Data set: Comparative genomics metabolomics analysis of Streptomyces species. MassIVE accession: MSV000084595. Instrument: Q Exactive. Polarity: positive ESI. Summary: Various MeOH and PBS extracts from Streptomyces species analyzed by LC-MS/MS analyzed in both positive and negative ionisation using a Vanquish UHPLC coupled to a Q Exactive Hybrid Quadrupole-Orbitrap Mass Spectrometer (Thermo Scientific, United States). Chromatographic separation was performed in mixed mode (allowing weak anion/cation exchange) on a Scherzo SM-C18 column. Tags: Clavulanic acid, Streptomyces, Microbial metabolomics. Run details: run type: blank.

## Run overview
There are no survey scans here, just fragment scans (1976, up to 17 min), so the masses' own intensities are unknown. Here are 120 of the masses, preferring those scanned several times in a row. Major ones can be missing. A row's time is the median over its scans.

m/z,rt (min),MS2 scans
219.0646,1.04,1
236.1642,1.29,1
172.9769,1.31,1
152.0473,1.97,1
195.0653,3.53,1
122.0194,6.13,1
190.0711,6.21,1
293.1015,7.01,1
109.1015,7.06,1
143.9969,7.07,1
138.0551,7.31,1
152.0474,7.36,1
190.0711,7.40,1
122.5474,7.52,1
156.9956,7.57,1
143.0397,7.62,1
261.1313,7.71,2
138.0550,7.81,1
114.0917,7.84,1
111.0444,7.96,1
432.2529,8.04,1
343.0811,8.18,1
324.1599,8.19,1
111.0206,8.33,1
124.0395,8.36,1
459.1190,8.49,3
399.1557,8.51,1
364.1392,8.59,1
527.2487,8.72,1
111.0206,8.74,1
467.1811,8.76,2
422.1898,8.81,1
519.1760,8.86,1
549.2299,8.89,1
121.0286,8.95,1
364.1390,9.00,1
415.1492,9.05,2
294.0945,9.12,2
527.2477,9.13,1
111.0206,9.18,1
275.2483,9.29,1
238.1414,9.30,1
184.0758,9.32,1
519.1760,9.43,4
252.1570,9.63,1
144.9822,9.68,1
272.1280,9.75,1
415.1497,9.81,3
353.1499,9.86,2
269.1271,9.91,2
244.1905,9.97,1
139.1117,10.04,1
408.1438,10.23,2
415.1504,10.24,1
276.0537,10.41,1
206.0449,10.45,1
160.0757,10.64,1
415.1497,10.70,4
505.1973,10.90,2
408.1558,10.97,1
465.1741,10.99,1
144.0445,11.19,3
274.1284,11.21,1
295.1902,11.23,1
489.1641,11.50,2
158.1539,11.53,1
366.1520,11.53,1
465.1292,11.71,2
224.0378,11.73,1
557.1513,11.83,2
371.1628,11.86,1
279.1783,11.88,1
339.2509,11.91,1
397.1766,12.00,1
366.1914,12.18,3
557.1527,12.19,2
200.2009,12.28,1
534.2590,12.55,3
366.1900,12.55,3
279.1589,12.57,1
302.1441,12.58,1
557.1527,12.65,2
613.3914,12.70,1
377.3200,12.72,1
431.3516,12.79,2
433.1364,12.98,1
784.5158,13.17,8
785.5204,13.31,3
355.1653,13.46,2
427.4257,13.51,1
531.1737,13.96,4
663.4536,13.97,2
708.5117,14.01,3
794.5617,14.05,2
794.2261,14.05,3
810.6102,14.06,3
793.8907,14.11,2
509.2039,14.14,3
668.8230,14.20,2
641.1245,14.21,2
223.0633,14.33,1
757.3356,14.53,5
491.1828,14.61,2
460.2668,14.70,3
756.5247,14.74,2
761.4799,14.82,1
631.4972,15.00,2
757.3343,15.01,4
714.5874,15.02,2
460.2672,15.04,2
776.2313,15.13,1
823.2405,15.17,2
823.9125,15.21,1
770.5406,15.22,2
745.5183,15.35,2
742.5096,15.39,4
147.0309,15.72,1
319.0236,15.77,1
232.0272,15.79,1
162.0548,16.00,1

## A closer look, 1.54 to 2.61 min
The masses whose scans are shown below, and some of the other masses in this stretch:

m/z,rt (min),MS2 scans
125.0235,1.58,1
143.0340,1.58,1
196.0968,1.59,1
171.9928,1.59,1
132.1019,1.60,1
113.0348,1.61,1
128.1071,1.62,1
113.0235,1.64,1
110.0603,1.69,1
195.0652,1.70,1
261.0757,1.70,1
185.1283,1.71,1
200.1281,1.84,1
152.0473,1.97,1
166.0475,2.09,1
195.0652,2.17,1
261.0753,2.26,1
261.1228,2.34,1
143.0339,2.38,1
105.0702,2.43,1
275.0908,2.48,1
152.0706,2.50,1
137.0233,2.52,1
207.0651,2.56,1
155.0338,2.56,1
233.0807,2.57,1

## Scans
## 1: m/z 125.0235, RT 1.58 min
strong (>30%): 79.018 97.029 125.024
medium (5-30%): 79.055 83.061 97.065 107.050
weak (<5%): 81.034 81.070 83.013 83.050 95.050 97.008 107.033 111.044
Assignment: Assigned product ions: 97.029 C5H5O2+, 79.018 C5H3O+. Likely formula C6H4O3 ([M+H]+, ion C6H5O3+).
Structure candidates for C6H4O3 [M+H]+, most likely first: 12% 2,5-Furandicarboxaldehyde, O=Cc1ccc(C=O)o1; 4% 6-oxopyran-3-carbaldehyde, O=Cc1ccc(=O)oc1; 4% 2-(5-oxofuran-2-ylidene)acetaldehyde, O=CC=C1C=CC(=O)O1; 3% 7,8-dioxabicyclo[4.2.0]octa-1,3,5-trien-2-ol, Oc1cccc2ooc12; 77% none of these

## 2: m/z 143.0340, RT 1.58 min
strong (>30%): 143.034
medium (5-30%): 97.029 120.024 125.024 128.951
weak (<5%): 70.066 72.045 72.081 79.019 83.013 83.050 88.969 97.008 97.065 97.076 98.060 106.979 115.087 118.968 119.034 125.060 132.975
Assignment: Composition C6H7O4+; not identified further.

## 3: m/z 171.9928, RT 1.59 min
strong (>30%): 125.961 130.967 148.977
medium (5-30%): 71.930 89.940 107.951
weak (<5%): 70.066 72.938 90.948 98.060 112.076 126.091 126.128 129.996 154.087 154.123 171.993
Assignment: Likely inorganic or metal-containing ion.

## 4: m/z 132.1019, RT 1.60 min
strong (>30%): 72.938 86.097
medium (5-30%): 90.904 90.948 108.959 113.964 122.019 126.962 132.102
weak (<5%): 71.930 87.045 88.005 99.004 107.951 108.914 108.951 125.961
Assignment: [M+H]+ of C6H13NO2; a weak lead is Leucine, CC(C)CC(N)C(=O)O or something close to it. Some main peaks are unassigned, so the spectrum may be mixed.

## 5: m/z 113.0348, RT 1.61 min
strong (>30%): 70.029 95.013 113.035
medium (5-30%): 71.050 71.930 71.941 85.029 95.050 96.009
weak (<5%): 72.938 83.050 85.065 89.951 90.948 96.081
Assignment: Composition C4H5N2O2+; not identified further.

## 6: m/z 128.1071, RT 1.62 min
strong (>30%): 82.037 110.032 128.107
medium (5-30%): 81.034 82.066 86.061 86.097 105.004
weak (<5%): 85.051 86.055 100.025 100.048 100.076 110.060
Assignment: Peaks explained: 86.097 C5H12N+, 86.061 C4H8NO+, 82.066 C5H8N+. Best ion formula, uncertain: C7H14NO+.

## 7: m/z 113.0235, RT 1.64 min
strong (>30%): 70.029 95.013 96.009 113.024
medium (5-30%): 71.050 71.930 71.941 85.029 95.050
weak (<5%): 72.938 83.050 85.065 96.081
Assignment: Likely 2-Furoic acid, O=C(O)c1ccco1 (C5H4O3, [M+H]+).

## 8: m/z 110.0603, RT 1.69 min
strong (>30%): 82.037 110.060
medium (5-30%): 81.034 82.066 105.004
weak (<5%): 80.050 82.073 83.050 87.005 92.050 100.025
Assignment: Assigned product ions: 92.050 C6H6N+, 82.066 C5H8N+, 81.034 C5H5O+. Likely formula C6H7NO ([M+H]+, ion C6H8NO+).

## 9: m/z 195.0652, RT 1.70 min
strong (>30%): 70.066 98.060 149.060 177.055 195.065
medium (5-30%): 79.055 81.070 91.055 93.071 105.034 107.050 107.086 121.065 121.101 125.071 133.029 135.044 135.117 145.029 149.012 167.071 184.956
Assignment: Mass differences fit H2O to 177.055, CO to 167.071, CH2O2 to 149.060, C2H4O2 to 135.044. Fragments with one fitting formula: 125.071 C6H9N2O+, 121.065 C8H9O+, 107.086 C8H11+, 107.050 C7H7O+, 79.055 C6H7+.

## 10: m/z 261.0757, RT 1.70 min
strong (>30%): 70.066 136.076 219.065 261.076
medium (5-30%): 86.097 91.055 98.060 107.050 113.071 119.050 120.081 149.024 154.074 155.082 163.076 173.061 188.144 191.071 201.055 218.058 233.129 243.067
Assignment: Mass differences fit H2O to 243.067, C2H2O to 219.065, C2H4O2 to 201.055. Fragments with one fitting formula: 155.082 C7H11N2O2+, 113.071 C5H9N2O+, 107.050 C7H7O+, 98.060 C5H8NO+, 70.066 C4H8N+. Possible markers: 70.066 (proline immonium).

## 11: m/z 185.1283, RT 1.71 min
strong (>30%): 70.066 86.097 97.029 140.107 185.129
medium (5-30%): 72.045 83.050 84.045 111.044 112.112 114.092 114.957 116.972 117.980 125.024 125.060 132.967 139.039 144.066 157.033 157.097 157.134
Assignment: Likely formula C9H16N2O2 ([M+H]+, ion C9H17N2O2+). Likely class: Carboxylic acids and derivatives.

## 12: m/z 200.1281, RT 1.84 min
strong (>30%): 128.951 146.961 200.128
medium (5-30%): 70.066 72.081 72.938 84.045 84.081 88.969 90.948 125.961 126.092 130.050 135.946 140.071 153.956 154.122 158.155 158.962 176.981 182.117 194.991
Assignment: Composition C10H18NO3+; not identified further. A better scan would help confirm this. Some main peaks are unassigned, so the spectrum may be mixed.

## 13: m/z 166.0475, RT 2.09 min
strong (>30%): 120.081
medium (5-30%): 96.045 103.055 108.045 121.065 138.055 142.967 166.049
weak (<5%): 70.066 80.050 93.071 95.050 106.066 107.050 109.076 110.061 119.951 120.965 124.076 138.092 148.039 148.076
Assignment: Best ion formula, uncertain: C8H8NO3+. Some main peaks are unassigned, so the spectrum may be mixed.

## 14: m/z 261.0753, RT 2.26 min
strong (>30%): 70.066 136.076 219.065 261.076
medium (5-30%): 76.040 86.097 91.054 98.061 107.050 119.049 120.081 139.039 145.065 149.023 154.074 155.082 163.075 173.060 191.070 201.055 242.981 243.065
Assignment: Tentative formulas, best first: C8H14N4O4P+ 0.27. Mass differences fit H2O to 243.065, C2H2O to 219.065, C2H4O2 to 201.055. Fragments with one fitting formula: 155.082 C7H11N2O2+, 107.050 C7H7O+, 98.061 C5H8NO+, 86.097 C5H12N+, 70.066 C4H8N+. Possible markers: 70.066 (proline immonium).

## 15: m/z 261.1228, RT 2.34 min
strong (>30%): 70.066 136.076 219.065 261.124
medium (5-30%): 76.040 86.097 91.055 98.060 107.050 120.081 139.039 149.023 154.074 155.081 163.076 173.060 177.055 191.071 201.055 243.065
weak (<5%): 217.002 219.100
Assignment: Fragments: 136.076 C8H10NO+, 107.050 C7H7O+, 98.060 C5H8NO+, 70.066 C4H8N+. Composition C14H17N2O3+; not identified further. Likely class: Carboxylic acids and derivatives.

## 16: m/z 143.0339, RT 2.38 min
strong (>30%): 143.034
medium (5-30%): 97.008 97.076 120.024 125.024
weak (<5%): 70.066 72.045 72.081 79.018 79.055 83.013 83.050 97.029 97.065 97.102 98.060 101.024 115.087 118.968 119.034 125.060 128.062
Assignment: Composition C6H7O4+; not identified further.

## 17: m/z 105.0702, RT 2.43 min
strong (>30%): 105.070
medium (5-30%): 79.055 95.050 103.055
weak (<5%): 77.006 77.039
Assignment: Composition C8H9+; not identified further.

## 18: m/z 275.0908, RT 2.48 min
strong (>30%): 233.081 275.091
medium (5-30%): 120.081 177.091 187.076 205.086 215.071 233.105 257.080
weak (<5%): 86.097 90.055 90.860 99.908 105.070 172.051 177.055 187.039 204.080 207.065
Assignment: Composition C15H15O5+; not identified further.

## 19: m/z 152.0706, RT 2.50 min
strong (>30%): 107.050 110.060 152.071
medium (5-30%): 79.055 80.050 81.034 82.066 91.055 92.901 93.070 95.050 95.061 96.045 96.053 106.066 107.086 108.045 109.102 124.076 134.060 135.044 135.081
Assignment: Composition C8H10NO2+; not identified further.

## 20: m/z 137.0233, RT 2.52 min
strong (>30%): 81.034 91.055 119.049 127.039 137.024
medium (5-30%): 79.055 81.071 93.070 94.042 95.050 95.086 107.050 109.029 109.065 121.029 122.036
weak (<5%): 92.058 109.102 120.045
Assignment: Composition C7H5O3+; not identified further. Some main peaks are unassigned, so the spectrum may be mixed.

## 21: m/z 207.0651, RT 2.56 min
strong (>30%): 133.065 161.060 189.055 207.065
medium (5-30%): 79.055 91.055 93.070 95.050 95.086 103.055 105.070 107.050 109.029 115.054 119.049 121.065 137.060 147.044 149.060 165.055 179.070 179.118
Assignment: Composition C11H11O4+; not identified further.

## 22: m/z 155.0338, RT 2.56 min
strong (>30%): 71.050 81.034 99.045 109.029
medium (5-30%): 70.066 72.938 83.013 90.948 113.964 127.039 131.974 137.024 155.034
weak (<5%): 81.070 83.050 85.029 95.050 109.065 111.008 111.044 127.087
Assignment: Putatively patulin (C7H6O4, [M+H]+): O=C1C=C2C(=CCOC2O)O1. (Pyrans)

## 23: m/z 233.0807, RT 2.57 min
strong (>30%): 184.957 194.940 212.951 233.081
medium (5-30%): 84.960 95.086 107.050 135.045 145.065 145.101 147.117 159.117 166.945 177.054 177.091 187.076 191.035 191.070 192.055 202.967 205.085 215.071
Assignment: Best ion formula, uncertain: C13H13O4+.

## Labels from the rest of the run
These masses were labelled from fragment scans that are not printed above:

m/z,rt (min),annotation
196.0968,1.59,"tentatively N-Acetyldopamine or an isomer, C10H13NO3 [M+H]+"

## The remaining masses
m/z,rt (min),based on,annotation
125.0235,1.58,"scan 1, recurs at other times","probably C6H4O3 [M+H]+ (perhaps background, or a peak's tail)"
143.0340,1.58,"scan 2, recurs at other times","probably C6H7O4+ (perhaps background, or a peak's tail)"
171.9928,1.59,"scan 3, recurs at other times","probably an inorganic or metal-containing ion (perhaps background, or a peak's tail)"
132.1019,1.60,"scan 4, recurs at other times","tentatively Leucine or an isomer, C6H13NO2 [M+H]+ (the spectrum may be mixed) (perhaps background, or a peak's tail)"
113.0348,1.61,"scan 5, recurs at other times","probably C4H5N2O2+ (perhaps background, or a peak's tail)"
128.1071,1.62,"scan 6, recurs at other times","tentatively C7H14NO+ (perhaps background, or a peak's tail)"
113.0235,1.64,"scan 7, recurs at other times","likely 2-Furoic acid, C5H4O3 [M+H]+ (perhaps background, or a peak's tail)"
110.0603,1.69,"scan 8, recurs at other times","probably C6H7NO [M+H]+ (perhaps background, or a peak's tail)"
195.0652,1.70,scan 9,unlabelled
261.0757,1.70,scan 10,unlabelled
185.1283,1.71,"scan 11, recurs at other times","probably C9H16N2O2 [M+H]+ (perhaps background, or a peak's tail)"
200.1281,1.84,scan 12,probably C10H18NO3+ (the spectrum may be mixed)
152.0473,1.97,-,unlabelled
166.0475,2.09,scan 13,tentatively C8H8NO3+ (the spectrum may be mixed)
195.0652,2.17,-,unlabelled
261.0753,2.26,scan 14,unlabelled
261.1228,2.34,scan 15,C14H17N2O3+
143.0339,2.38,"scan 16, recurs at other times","probably C6H7O4+ (perhaps background, or a peak's tail)"
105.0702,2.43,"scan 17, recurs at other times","probably C8H9+ (perhaps background, or a peak's tail)"
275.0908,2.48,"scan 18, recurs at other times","C15H15O5+ (perhaps background, or a peak's tail)"
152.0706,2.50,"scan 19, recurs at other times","C8H10NO2+ (perhaps background, or a peak's tail)"
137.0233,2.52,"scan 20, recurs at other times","probably C7H5O3+ (the spectrum may be mixed) (perhaps background, or a peak's tail)"
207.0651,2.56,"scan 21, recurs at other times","C11H11O4+ (perhaps background, or a peak's tail)"
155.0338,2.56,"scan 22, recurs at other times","putatively patulin, C7H6O4 [M+H]+ (perhaps background, or a peak's tail)"
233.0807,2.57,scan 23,tentatively C13H13O4+